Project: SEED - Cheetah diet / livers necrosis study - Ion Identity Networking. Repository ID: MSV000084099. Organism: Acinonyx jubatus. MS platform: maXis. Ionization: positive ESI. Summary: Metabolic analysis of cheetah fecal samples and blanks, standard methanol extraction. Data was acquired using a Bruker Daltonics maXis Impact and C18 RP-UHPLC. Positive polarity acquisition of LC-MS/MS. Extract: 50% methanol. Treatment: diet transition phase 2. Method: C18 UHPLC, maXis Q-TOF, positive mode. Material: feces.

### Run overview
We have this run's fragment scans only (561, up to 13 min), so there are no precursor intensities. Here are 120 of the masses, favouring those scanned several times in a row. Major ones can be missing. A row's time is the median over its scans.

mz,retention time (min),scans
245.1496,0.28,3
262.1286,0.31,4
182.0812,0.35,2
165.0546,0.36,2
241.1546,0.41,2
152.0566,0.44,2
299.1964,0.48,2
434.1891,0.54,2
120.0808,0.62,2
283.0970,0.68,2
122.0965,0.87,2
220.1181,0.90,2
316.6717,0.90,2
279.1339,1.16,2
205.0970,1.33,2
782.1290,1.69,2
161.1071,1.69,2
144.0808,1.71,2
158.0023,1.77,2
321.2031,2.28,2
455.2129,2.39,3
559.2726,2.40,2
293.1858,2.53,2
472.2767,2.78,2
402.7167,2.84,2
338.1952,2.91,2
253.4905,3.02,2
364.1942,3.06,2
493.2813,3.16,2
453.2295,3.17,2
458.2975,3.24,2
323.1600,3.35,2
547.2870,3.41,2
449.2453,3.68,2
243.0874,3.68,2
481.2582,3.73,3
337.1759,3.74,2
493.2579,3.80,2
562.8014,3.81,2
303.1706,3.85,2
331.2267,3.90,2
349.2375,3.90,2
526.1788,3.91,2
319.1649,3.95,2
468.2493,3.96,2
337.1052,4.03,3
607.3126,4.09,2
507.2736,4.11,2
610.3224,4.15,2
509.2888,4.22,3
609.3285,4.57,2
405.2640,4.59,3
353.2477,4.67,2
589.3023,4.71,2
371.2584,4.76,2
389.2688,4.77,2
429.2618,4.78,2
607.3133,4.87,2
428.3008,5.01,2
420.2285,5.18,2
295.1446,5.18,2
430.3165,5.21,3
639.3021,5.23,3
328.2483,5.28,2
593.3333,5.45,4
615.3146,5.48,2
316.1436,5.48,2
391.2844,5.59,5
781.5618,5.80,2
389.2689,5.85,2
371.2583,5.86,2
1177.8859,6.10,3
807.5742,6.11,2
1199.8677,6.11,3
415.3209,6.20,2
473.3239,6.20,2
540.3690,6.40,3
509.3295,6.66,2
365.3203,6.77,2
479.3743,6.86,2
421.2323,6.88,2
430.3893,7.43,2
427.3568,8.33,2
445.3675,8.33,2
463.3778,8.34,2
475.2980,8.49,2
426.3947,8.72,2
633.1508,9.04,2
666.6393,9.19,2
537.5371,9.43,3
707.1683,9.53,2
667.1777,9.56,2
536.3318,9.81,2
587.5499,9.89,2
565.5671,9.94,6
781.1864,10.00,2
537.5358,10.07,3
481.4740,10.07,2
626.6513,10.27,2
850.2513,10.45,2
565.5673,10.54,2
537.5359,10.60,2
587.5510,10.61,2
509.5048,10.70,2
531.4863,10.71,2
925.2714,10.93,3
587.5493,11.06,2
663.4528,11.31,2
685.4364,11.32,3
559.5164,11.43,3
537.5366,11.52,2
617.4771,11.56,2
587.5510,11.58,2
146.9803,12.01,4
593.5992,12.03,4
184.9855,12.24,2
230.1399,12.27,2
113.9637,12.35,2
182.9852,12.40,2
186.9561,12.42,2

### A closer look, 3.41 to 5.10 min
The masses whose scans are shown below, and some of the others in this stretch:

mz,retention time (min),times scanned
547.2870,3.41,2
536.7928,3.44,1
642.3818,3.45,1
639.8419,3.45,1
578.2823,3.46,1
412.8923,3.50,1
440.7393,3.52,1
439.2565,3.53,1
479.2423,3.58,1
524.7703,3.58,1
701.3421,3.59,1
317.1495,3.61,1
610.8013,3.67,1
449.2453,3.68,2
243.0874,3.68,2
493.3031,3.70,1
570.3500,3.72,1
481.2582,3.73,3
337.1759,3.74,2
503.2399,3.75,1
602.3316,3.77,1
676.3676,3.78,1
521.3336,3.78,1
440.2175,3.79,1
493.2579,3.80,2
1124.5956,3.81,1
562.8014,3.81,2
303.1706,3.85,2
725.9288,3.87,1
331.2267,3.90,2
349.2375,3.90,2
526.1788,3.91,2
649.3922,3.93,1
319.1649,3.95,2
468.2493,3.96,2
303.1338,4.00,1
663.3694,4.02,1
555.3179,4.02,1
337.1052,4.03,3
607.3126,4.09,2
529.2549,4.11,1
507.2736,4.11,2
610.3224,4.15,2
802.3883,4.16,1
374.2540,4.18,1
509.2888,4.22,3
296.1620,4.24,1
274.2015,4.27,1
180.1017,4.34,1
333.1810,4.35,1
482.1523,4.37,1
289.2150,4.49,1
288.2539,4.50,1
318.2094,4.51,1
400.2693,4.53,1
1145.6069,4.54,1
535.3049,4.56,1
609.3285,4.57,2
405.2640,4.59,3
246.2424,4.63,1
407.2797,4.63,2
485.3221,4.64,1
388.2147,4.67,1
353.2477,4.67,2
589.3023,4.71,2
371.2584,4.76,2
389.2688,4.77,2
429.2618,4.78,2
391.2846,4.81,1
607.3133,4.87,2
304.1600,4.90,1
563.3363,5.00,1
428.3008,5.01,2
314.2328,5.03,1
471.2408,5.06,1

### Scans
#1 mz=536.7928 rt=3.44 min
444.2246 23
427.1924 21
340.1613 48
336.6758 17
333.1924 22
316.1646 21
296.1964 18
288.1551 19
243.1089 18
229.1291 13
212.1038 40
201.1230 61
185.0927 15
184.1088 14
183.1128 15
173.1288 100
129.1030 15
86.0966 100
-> By mass alone: 173.1288 C8H17N2O2+, 86.0966 C5H12N+. Possible markers: 86.0966 (leucine or isoleucine immonium). No formula scored well. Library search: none.

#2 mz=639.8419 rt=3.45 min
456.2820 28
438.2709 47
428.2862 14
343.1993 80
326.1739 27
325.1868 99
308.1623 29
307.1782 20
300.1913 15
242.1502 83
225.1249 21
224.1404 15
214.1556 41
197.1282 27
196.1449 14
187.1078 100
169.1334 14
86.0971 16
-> By mass alone: 169.1334 C9H17N2O+. No formula scored well. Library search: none.

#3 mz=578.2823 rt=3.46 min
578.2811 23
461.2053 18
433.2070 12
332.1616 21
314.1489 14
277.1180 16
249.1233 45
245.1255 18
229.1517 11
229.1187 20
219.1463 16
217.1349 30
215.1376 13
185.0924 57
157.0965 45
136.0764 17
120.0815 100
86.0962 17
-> Tentative composition C27H40N5O9+. Estimated probability 0.76.
Assigned peaks:
  m/z 86.0962 C5H12N+
  m/z 120.0815 C8H10N+
  m/z 136.0764 C8H10NO+
  m/z 157.0965 C7H13N2O2+
  m/z 185.0924 C8H13N2O3+
  m/z 229.1187 C10H17N2O4+
  m/z 249.1233 C13H17N2O3+
  m/z 277.1180 C14H17N2O4+
  m/z 314.1489 C17H20N3O3+
  m/z 332.1616 C19H24O5+•
  m/z 433.2070 C21H29N4O6+ (loss of C6H11NO3)
  m/z 578.2811 C27H40N5O9+ precursor

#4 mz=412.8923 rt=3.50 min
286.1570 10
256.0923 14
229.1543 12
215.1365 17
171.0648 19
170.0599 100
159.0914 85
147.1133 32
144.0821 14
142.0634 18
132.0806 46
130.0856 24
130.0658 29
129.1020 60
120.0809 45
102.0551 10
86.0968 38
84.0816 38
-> By mass alone: 159.0914 C10H11N2+, 147.1133 C6H15N2O2+, 132.0806 C9H10N+, 129.1020 C6H13N2O+, 120.0809 C8H10N+, 102.0551 C4H8NO2+, 86.0968 C5H12N+. Possible markers: 159.0914 (tryptophan immonium), 120.0809 (phenylalanine immonium), 86.0968 (leucine or isoleucine immonium). No formula scored well. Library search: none.

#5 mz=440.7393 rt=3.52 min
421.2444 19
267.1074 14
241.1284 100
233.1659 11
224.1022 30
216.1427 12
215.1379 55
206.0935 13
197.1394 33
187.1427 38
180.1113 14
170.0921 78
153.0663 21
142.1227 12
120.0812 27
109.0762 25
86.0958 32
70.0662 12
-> By mass alone: 170.0921 C7H12N3O2+, 153.0663 C7H9N2O2+, 142.1227 C8H16NO+, 120.0812 C8H10N+, 109.0762 C6H9N2+. Possible markers: 120.0812 (phenylalanine immonium). No formula scored well. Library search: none.

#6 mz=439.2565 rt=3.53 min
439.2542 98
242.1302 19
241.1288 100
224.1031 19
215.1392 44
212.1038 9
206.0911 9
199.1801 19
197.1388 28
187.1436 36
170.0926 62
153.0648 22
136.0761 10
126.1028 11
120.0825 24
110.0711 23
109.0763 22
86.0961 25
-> Ion C21H35N4O6+, likely [M+H]+ of C21H34N4O6; structure open. Estimated probability 0.89.
Assigned peaks:
  m/z 86.0961 C5H12N+
  m/z 109.0763 C6H9N2+
  m/z 110.0711 C5H8N3+
  m/z 126.1028 C6H12N3+
  m/z 136.0761 C8H10NO+
  m/z 170.0926 C7H12N3O2+
  m/z 187.1436 C9H19N2O2+
  m/z 197.1388 C9H17N4O+
  m/z 199.1801 C11H23N2O+
  m/z 212.1038 C9H14N3O3+
  m/z 215.1392 C10H19N2O3+
  m/z 224.1031 C10H14N3O3+
  m/z 241.1288 C10H17N4O3+ (loss of C11H18O3)
  m/z 439.2542 C21H35N4O6+ precursor

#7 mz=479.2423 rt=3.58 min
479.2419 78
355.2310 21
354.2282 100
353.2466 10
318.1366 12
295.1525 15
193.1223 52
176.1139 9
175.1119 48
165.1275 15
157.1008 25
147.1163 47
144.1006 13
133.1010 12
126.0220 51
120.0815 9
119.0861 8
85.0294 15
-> By mass alone: 165.1275 C11H17O+, 157.1008 C12H13+, 133.1010 C10H13+. No formula scored well. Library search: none.

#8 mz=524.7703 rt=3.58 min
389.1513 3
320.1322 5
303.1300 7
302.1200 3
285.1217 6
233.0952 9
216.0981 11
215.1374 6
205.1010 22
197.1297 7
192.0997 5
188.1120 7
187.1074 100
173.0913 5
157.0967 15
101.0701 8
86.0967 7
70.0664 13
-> By mass alone: 157.0967 C7H13N2O2+, 86.0967 C5H12N+. No formula scored well. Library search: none.

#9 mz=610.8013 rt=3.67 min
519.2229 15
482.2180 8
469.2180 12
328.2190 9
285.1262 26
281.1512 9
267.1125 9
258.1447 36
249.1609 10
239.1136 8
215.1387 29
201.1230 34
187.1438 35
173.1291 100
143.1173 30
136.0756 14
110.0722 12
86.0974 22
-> By mass alone: 136.0756 C8H10NO+. No formula scored well. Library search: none.

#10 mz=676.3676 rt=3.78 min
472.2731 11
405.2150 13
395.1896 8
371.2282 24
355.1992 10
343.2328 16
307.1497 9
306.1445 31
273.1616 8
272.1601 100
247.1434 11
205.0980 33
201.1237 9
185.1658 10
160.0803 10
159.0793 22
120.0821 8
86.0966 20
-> Tentative composition C32H50N7O9+. Estimated probability 0.65.
Assigned peaks:
  m/z 86.0966 C5H12N+
  m/z 159.0793 C9H9N3+•
  m/z 185.1658 C10H21N2O+
  m/z 201.1237 C9H17N2O3+
  m/z 205.0980 C11H13N2O2+
  m/z 247.1434 C14H19N2O2+
  m/z 272.1601 C12H22N3O4+
  m/z 306.1445 C15H20N3O4+
  m/z 343.2328 C14H29N7O3+•
  m/z 472.2731 C16H38N7O9+

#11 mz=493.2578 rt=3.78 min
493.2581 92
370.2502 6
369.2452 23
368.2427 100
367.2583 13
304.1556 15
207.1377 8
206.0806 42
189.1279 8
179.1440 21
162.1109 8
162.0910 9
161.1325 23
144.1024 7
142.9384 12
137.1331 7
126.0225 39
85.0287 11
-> By mass alone: 162.0910 C10H12NO+, 161.1325 C12H17+, 144.1024 C7H14NO2+, 85.0287 C4H5O2+. No formula scored well. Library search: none.

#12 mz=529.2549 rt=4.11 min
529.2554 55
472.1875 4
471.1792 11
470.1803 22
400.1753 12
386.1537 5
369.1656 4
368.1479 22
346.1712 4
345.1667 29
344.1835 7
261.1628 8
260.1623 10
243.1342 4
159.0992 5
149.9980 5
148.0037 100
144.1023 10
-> Tentative composition C23H42N2NaO8S+. Estimated probability 0.65.
Assigned peaks:
  m/z 144.1023 C7H14NO2+
  m/z 149.9980 C5H5NNaOS+
  m/z 243.1342 C11H19N2O4+
  m/z 260.1623 C14H23NNaO2+
  m/z 400.1753 C17H31NNaO6S+ (loss of C6H11NO2)
  m/z 470.1803 C20H33NNaO8S+ (loss of C3H9N)
  m/z 529.2554 C23H42N2NaO8S+ precursor

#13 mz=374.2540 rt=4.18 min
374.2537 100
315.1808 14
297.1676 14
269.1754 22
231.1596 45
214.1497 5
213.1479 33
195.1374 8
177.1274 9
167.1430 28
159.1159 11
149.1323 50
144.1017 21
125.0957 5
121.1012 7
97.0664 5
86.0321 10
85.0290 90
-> Level 3: CAR 12:1;O2 | C19H35NO6 | [M+H]+.
Assigned peaks:
  m/z 85.0290 C4H5O2+
  m/z 121.1012 C9H13+
  m/z 125.0957 C8H13O+
  m/z 144.1017 C7H14NO2+
  m/z 149.1323 C11H17+
  m/z 159.1159 C12H15+
  m/z 167.1430 C11H19O+
  m/z 177.1274 C12H17O+
  m/z 195.1374 C12H19O2+ (loss of C7H17NO4)
  m/z 213.1479 C12H21O3+ (loss of C7H15NO3)
  m/z 231.1596 C12H23O4+ (loss of C7H13NO2)
  m/z 269.1754 C15H25O4+ (loss of C4H11NO2)
  m/z 315.1808 C16H27O6+ (loss of C3H9N)
  m/z 374.2537 C19H36NO6+ precursor

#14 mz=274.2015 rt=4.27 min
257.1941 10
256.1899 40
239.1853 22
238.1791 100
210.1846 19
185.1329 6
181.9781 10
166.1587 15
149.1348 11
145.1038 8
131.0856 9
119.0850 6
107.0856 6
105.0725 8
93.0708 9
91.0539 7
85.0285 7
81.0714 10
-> The ion is C14H28NO4+.

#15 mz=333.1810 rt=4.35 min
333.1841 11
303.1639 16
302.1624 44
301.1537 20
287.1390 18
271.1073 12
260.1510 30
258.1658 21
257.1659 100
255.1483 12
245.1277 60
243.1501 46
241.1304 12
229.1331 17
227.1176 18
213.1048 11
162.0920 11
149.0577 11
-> Ion C18H25N2O4+, likely [M+H]+ of C18H24N2O4; structure open. Estimated probability 0.89.
Assigned peaks:
  m/z 162.0920 C10H12NO+ (loss of C8H13NO3)
  m/z 227.1176 C14H15N2O+ (loss of C4H10O3)
  m/z 229.1331 C14H17N2O+ (loss of C4H8O3)
  m/z 241.1304 C12H19NO4+•
  m/z 243.1501 C15H19N2O+ (loss of C3H6O3)
  m/z 245.1277 C14H17N2O2+ (loss of C4H8O2)
  m/z 255.1483 C16H19N2O+ (loss of C2H6O3)
  m/z 260.1510 C15H20N2O2+•
  m/z 271.1073 C15H15N2O3+
  m/z 287.1390 C16H19N2O3+ (loss of C2H6O)
  m/z 301.1537 C17H21N2O3+ (loss of CH4O)
  m/z 302.1624 C17H22N2O3+•
  m/z 333.1841 C18H25N2O4+ precursor

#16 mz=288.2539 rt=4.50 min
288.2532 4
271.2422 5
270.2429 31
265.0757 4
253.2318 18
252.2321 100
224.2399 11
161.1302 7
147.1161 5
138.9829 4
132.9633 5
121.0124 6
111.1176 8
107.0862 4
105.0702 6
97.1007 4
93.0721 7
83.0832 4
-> Ion C16H34NO3+, likely [M+H]+ of C16H33NO3; structure open. This scan alone may not settle the call. Estimated probability 0.88.
Assigned peaks:
  m/z 97.1007 C7H13+ (loss of C9H21NO3)
  m/z 105.0702 C8H9+
  m/z 111.1176 C8H15+ (loss of C8H19NO3)
  m/z 147.1161 C11H15+
  m/z 252.2321 C16H30NO+ (loss of 2 H2O)
  m/z 270.2429 C16H32NO2+ (loss of H2O)
  m/z 288.2532 C16H34NO3+ precursor

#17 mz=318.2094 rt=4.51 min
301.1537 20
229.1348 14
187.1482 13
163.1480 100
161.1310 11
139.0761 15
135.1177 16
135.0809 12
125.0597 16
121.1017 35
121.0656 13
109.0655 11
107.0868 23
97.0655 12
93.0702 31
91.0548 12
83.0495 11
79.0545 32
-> By mass alone: 93.0702 C7H9+, 83.0495 C5H7O+, 79.0545 C6H7+. No formula scored well. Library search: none.

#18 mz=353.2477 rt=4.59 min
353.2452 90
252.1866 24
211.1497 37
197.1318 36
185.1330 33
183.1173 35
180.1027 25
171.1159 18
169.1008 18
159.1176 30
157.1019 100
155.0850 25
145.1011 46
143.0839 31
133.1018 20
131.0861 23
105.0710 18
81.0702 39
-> By mass alone: 169.1008 C13H13+, 145.1011 C11H13+, 81.0702 C6H9+. No formula scored well. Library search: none.

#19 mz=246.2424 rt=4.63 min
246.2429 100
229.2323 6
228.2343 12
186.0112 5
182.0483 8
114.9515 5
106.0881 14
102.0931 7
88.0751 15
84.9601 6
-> The ion is C14H32NO2+. This scan alone may not settle the call.

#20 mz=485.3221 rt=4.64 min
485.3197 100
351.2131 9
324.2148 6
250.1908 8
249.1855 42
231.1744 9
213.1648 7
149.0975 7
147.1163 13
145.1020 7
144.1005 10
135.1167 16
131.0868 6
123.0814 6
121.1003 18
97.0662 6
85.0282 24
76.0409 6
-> Tentative composition C25H45N2O7+. This ion alone may not settle the call. Estimated probability 0.53.
Assigned peaks:
  m/z 85.0282 C4H5O2+
  m/z 121.1003 C9H13+
  m/z 123.0814 C8H11O+
  m/z 135.1167 C10H15+
  m/z 145.1020 C11H13+
  m/z 147.1163 C11H15+
  m/z 231.1744 C16H23O+
  m/z 249.1855 C16H25O2+
  m/z 351.2131 C15H31N2O7+ (loss of C10H14)
  m/z 485.3197 C25H45N2O7+ precursor

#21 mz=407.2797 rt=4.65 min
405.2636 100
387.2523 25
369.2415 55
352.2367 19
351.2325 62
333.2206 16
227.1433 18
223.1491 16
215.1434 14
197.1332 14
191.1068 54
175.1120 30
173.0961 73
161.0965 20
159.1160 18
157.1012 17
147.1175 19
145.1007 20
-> Ion C24H39O5+, likely [M+H]+ of C24H38O5; structure open.

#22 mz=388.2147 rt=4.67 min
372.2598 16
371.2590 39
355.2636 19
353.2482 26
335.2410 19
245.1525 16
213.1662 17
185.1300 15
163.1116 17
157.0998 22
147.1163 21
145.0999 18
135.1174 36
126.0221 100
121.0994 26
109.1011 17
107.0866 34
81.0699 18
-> By mass alone: 163.1116 C11H15O+, 109.1011 C8H13+, 81.0699 C6H9+. No formula scored well. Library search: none.

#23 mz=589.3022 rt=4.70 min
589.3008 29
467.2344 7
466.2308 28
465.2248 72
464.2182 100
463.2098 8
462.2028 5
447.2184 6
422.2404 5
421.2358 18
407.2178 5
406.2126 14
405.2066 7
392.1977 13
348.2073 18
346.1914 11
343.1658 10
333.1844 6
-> Ion C33H41N4O6+, likely [M+H]+ of C33H40N4O6; structure open. Estimated probability 0.87. Class: Tetrapyrroles and derivatives.
Assigned peaks:
  m/z 333.1844 C23H25O2+
  m/z 343.1658 C19H23N2O4+
  m/z 346.1914 C22H24N3O+
  m/z 348.2073 C22H26N3O+
  m/z 392.1977 C23H26N3O3+ (loss of C10H15NO3)
  m/z 405.2066 C26H29O4+ (loss of C7H12N4O2)
  m/z 406.2126 C24H28N3O3+ (loss of C9H13NO3)
  m/z 421.2358 C25H31N3O3+•
  m/z 462.2028 C26H28N3O5+ (loss of C7H13NO)
  m/z 464.2182 C26H30N3O5+ (loss of C7H11NO)
  m/z 465.2248 C26H31N3O5+•
  m/z 589.3008 C33H41N4O6+ precursor
Structure candidates for C33H40N4O6 [M+H]+, most likely first:
  CC=C1C(=CC2=NC(=Cc3[nH]c(CC4NC(=O)C(CC)=C4C)c(C)c3CCC(=O)O)C(CCC(=O)O)=C2C)NC(=O)C1C (in silico) (0.13)
  none of these (0.87)

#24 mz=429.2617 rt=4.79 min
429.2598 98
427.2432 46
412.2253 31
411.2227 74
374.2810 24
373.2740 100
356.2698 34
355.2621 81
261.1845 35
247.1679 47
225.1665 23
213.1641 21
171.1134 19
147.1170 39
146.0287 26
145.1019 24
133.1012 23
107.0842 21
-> Tentative composition C24H38NaO5+. Estimated probability 0.84.
Assigned peaks:
  m/z 133.1012 C10H13+
  m/z 145.1019 C11H13+
  m/z 147.1170 C11H15+
  m/z 213.1641 C16H21+
  m/z 261.1845 C17H25O2+ (loss of C7H13NaO3)
  m/z 355.2621 C24H35O2+
  m/z 429.2598 C24H38NaO5+ precursor

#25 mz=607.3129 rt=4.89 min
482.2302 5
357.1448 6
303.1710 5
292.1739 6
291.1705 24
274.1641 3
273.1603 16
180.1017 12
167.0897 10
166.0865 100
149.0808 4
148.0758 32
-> Ion C33H43N4O7+, likely [M+H]+ of C33H42N4O7; structure open. Estimated probability 0.73. Class: Tetrapyrroles and derivatives.
Assigned peaks:
  m/z 148.0758 C9H10NO+
  m/z 166.0865 C9H12NO2+
  m/z 180.1017 C10H14NO2+
  m/z 273.1603 C16H21N2O2+
  m/z 291.1705 C16H23N2O3+
  m/z 303.1710 C17H23N2O3+
  m/z 357.1448 C19H21N2O5+

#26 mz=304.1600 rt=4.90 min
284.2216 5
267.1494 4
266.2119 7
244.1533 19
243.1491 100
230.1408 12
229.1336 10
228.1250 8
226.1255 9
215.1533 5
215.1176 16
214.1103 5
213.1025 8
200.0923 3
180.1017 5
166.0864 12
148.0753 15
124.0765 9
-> No formula scored well. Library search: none.

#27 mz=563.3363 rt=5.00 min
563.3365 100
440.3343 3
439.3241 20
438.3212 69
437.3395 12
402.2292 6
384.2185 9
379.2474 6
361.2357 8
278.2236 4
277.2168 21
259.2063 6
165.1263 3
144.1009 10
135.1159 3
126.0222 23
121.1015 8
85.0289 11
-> Tentative composition C27H51N2O8S+. Estimated probability 0.72.
Assigned peaks:
  m/z 85.0289 C4H5O2+
  m/z 121.1015 C9H13+
  m/z 126.0222 C2H8NO3S+
  m/z 135.1159 C10H15+
  m/z 144.1009 C7H14NO2+
  m/z 259.2063 C18H27O+
  m/z 277.2168 C18H29O2+
  m/z 379.2474 C22H35O5+
  m/z 438.3212 C25H44NO5+ (loss of C2H7NO3S)
Structure candidates for C27H50N2O8S [M+H]+, most likely first:
  C[N+](C)(C)CC(CC(=O)[O-])OC(=O)CCCCCCCC=CCCCCCCCC(=O)NCCS(=O)(=O)O (in silico) (0.18)
  none of these (0.82)

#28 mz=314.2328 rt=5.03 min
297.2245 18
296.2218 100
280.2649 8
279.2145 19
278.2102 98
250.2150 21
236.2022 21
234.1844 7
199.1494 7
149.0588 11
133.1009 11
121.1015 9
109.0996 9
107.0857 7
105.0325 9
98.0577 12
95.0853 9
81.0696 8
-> The ion is C17H32NO4+.

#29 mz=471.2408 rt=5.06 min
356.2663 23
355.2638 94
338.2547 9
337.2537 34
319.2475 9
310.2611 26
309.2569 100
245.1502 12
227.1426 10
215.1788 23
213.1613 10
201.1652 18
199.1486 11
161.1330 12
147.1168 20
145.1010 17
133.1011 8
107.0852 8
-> Ion C24H39O7S+, likely [M+H]+ of C24H38O7S; structure open.

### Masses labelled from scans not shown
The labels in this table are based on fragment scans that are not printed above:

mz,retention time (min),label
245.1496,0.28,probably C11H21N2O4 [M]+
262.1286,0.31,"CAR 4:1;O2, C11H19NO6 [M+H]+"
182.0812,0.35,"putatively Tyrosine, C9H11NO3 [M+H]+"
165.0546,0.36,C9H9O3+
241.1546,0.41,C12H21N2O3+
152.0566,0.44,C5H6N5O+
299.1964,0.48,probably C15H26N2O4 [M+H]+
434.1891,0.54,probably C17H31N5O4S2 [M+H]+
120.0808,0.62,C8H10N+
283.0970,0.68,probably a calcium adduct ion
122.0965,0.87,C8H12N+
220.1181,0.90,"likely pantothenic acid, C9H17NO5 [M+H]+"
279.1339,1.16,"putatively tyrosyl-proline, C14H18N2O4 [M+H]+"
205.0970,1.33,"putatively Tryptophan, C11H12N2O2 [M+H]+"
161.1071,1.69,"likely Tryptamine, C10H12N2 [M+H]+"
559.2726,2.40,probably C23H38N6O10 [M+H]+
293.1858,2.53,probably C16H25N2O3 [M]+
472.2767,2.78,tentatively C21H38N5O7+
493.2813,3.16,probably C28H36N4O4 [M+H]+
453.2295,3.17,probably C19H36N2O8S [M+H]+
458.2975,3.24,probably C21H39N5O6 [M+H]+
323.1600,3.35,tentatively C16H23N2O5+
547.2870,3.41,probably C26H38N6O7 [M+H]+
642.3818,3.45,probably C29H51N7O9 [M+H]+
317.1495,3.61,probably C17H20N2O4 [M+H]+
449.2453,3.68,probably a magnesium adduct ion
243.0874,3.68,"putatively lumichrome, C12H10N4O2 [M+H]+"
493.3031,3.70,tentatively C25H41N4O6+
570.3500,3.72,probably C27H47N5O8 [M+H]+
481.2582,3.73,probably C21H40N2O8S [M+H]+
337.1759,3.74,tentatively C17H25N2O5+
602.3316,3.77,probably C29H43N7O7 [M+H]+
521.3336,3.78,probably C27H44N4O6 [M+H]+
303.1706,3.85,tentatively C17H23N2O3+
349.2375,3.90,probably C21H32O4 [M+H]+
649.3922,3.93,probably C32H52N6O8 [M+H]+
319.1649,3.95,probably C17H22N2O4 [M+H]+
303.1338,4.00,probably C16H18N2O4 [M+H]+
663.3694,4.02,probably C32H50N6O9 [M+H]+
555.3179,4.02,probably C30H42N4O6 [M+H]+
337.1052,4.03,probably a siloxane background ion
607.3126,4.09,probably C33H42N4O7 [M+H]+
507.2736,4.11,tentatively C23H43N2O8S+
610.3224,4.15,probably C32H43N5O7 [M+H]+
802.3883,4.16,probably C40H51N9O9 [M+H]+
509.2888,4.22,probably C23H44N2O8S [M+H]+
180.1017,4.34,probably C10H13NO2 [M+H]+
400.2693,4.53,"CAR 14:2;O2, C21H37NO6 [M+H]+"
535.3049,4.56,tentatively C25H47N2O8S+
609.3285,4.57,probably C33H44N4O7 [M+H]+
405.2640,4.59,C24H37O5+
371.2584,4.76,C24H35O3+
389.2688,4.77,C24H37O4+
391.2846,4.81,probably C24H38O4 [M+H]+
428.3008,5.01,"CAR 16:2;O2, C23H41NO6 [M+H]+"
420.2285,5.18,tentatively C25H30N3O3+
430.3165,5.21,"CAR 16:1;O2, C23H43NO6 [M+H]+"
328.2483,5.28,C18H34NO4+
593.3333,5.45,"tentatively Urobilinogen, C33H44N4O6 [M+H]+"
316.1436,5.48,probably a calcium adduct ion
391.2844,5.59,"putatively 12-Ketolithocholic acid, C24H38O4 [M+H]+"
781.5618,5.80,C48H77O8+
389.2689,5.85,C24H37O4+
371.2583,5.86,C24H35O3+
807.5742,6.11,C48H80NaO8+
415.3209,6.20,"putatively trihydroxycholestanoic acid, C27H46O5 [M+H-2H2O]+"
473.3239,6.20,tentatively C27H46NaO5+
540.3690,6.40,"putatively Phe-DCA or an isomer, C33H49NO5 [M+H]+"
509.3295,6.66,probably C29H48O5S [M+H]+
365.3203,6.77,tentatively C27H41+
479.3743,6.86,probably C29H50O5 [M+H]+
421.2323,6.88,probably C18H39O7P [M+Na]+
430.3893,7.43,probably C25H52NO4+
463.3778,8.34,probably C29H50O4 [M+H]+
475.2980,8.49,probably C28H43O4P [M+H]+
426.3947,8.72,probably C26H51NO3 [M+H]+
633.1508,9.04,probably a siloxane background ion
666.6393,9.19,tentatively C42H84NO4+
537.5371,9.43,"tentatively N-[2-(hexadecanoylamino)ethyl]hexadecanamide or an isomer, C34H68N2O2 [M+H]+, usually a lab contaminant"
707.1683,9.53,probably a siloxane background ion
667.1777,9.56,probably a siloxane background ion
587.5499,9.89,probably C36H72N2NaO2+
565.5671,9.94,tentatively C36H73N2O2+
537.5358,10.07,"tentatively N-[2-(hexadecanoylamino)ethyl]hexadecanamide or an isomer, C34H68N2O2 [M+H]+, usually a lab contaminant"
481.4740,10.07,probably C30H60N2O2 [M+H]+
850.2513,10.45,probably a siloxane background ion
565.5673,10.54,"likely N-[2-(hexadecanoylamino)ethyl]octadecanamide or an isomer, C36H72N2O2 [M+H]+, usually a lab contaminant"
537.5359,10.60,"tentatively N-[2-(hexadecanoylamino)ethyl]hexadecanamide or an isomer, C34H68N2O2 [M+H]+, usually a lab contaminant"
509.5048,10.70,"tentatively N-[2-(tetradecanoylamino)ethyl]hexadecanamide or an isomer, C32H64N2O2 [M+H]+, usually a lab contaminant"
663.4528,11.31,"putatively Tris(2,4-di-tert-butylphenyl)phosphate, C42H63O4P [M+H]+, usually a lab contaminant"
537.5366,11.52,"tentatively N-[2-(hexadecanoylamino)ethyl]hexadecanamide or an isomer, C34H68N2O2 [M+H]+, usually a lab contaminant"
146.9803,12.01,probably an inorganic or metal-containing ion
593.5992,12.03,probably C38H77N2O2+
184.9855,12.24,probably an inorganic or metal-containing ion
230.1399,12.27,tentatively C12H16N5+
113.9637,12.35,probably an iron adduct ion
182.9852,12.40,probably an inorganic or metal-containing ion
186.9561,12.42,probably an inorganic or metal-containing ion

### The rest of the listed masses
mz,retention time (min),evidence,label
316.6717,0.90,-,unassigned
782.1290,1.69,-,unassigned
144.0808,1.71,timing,probably [M+H-NH3]+ of the molecule that gives 161.1071 (likely Tryptamine)
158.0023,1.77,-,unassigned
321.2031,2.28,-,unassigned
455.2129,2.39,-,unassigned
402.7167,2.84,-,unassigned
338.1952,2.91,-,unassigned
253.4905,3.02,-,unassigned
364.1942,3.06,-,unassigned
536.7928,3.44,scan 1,unassigned
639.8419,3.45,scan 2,unassigned
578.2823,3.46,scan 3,tentatively C27H40N5O9+
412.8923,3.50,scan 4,unassigned
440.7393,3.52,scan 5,unassigned
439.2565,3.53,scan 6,probably C21H34N4O6 [M+H]+
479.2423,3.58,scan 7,unassigned
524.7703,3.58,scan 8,unassigned
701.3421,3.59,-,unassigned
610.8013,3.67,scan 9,unassigned
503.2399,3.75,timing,probably [M+Na]+ of the molecule that gives 481.2582 (C21H40N2O8S)
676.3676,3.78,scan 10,tentatively C32H50N7O9+
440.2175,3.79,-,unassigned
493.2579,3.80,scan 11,unassigned
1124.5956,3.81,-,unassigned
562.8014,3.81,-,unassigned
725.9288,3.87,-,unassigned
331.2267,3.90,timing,probably [M+H-H2O]+ of the molecule that gives 349.2375 (C21H32O4)
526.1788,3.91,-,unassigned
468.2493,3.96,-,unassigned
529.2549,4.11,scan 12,tentatively C23H42N2NaO8S+
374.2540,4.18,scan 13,"CAR 12:1;O2, C19H35NO6 [M+H]+"
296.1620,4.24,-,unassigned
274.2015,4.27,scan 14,probably C14H28NO4+
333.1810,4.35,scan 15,probably C18H24N2O4 [M+H]+
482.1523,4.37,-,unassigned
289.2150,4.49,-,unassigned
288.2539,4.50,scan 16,probably C16H33NO3 [M+H]+
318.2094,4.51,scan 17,unassigned
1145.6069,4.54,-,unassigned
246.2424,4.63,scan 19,probably C14H32NO2+
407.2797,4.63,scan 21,probably C24H38O5 [M+H]+
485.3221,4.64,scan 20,tentatively C25H45N2O7+
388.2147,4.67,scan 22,unassigned
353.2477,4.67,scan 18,unassigned
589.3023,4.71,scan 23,probably C33H40N4O6 [M+H]+
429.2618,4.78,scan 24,tentatively C24H38NaO5+
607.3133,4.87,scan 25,probably C33H42N4O7 [M+H]+
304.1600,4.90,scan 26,unassigned
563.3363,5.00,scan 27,tentatively C27H51N2O8S+
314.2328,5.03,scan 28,probably C17H32NO4+
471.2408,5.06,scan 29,probably C24H38O7S [M+H]+
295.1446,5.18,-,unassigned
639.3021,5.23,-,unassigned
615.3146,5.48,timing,probably [M+Na]+ of the molecule that gives 593.3333 (tentatively Urobilinogen)
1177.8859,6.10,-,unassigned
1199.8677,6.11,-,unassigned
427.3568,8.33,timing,probably [M+H-2H2O]+ of the molecule that gives 463.3778 (C29H50O4)
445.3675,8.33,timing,probably [M+H-H2O]+ of the molecule that gives 463.3778 (C29H50O4)
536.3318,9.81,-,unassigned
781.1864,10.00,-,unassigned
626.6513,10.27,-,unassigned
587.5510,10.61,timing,"probably [M+Na]+ of the molecule that gives 565.5673 (likely N-[2-(hexadecanoylamino)ethyl]octadecanamide or an isomer), usually a lab contaminant"
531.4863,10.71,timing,"probably [M+Na]+ of the molecule that gives 509.5048 (C32H64N2O2), usually a lab contaminant"
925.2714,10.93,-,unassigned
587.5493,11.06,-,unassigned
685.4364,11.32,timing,"probably [M+Na]+ of the molecule that gives 663.4528 (putatively Tris(2,4-di-tert-butylphenyl)phosphate), usually a lab contaminant"
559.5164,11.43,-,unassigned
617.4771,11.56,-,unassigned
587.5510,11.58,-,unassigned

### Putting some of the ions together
- At 1.69 min, 2 masses probably come from one molecule, likely Tryptamine (C10H12N2): 161.1071 [M+H]+ and 144.0808 [M+H-NH3]+.
- At 3.73 min, 2 masses probably come from one molecule, C21H40N2O8S: 481.2582 [M+H]+ and 503.2399 [M+Na]+.
- At 3.90 min, 2 masses probably come from one molecule, C21H32O4: 349.2375 [M+H]+ and 331.2267 [M+H-H2O]+.
- At 5.45 min, 2 masses probably come from one molecule, tentatively Urobilinogen (C33H44N4O6): 593.3333 [M+H]+ and 615.3146 [M+Na]+.
- At 8.34 min, 3 masses probably come from one molecule, C29H50O4: 463.3778 [M+H]+, 445.3675 [M+H-H2O]+ and 427.3568 [M+H-2H2O]+.
- At 10.54 min, 2 masses probably come from one molecule, likely N-[2-(hexadecanoylamino)ethyl]octadecanamide or an isomer (C36H72N2O2), usually a lab contaminant: 565.5673 [M+H]+ and 587.5510 [M+Na]+.
- At 10.70 min, 2 masses probably come from one molecule, tentatively N-[2-(tetradecanoylamino)ethyl]hexadecanamide or an isomer (C32H64N2O2), usually a lab contaminant: 509.5048 [M+H]+ and 531.4863 [M+Na]+.
- At 11.31 min, 2 masses probably come from one molecule, putatively Tris(2,4-di-tert-butylphenyl)phosphate (C42H63O4P), usually a lab contaminant: 663.4528 [M+H]+ and 685.4364 [M+Na]+.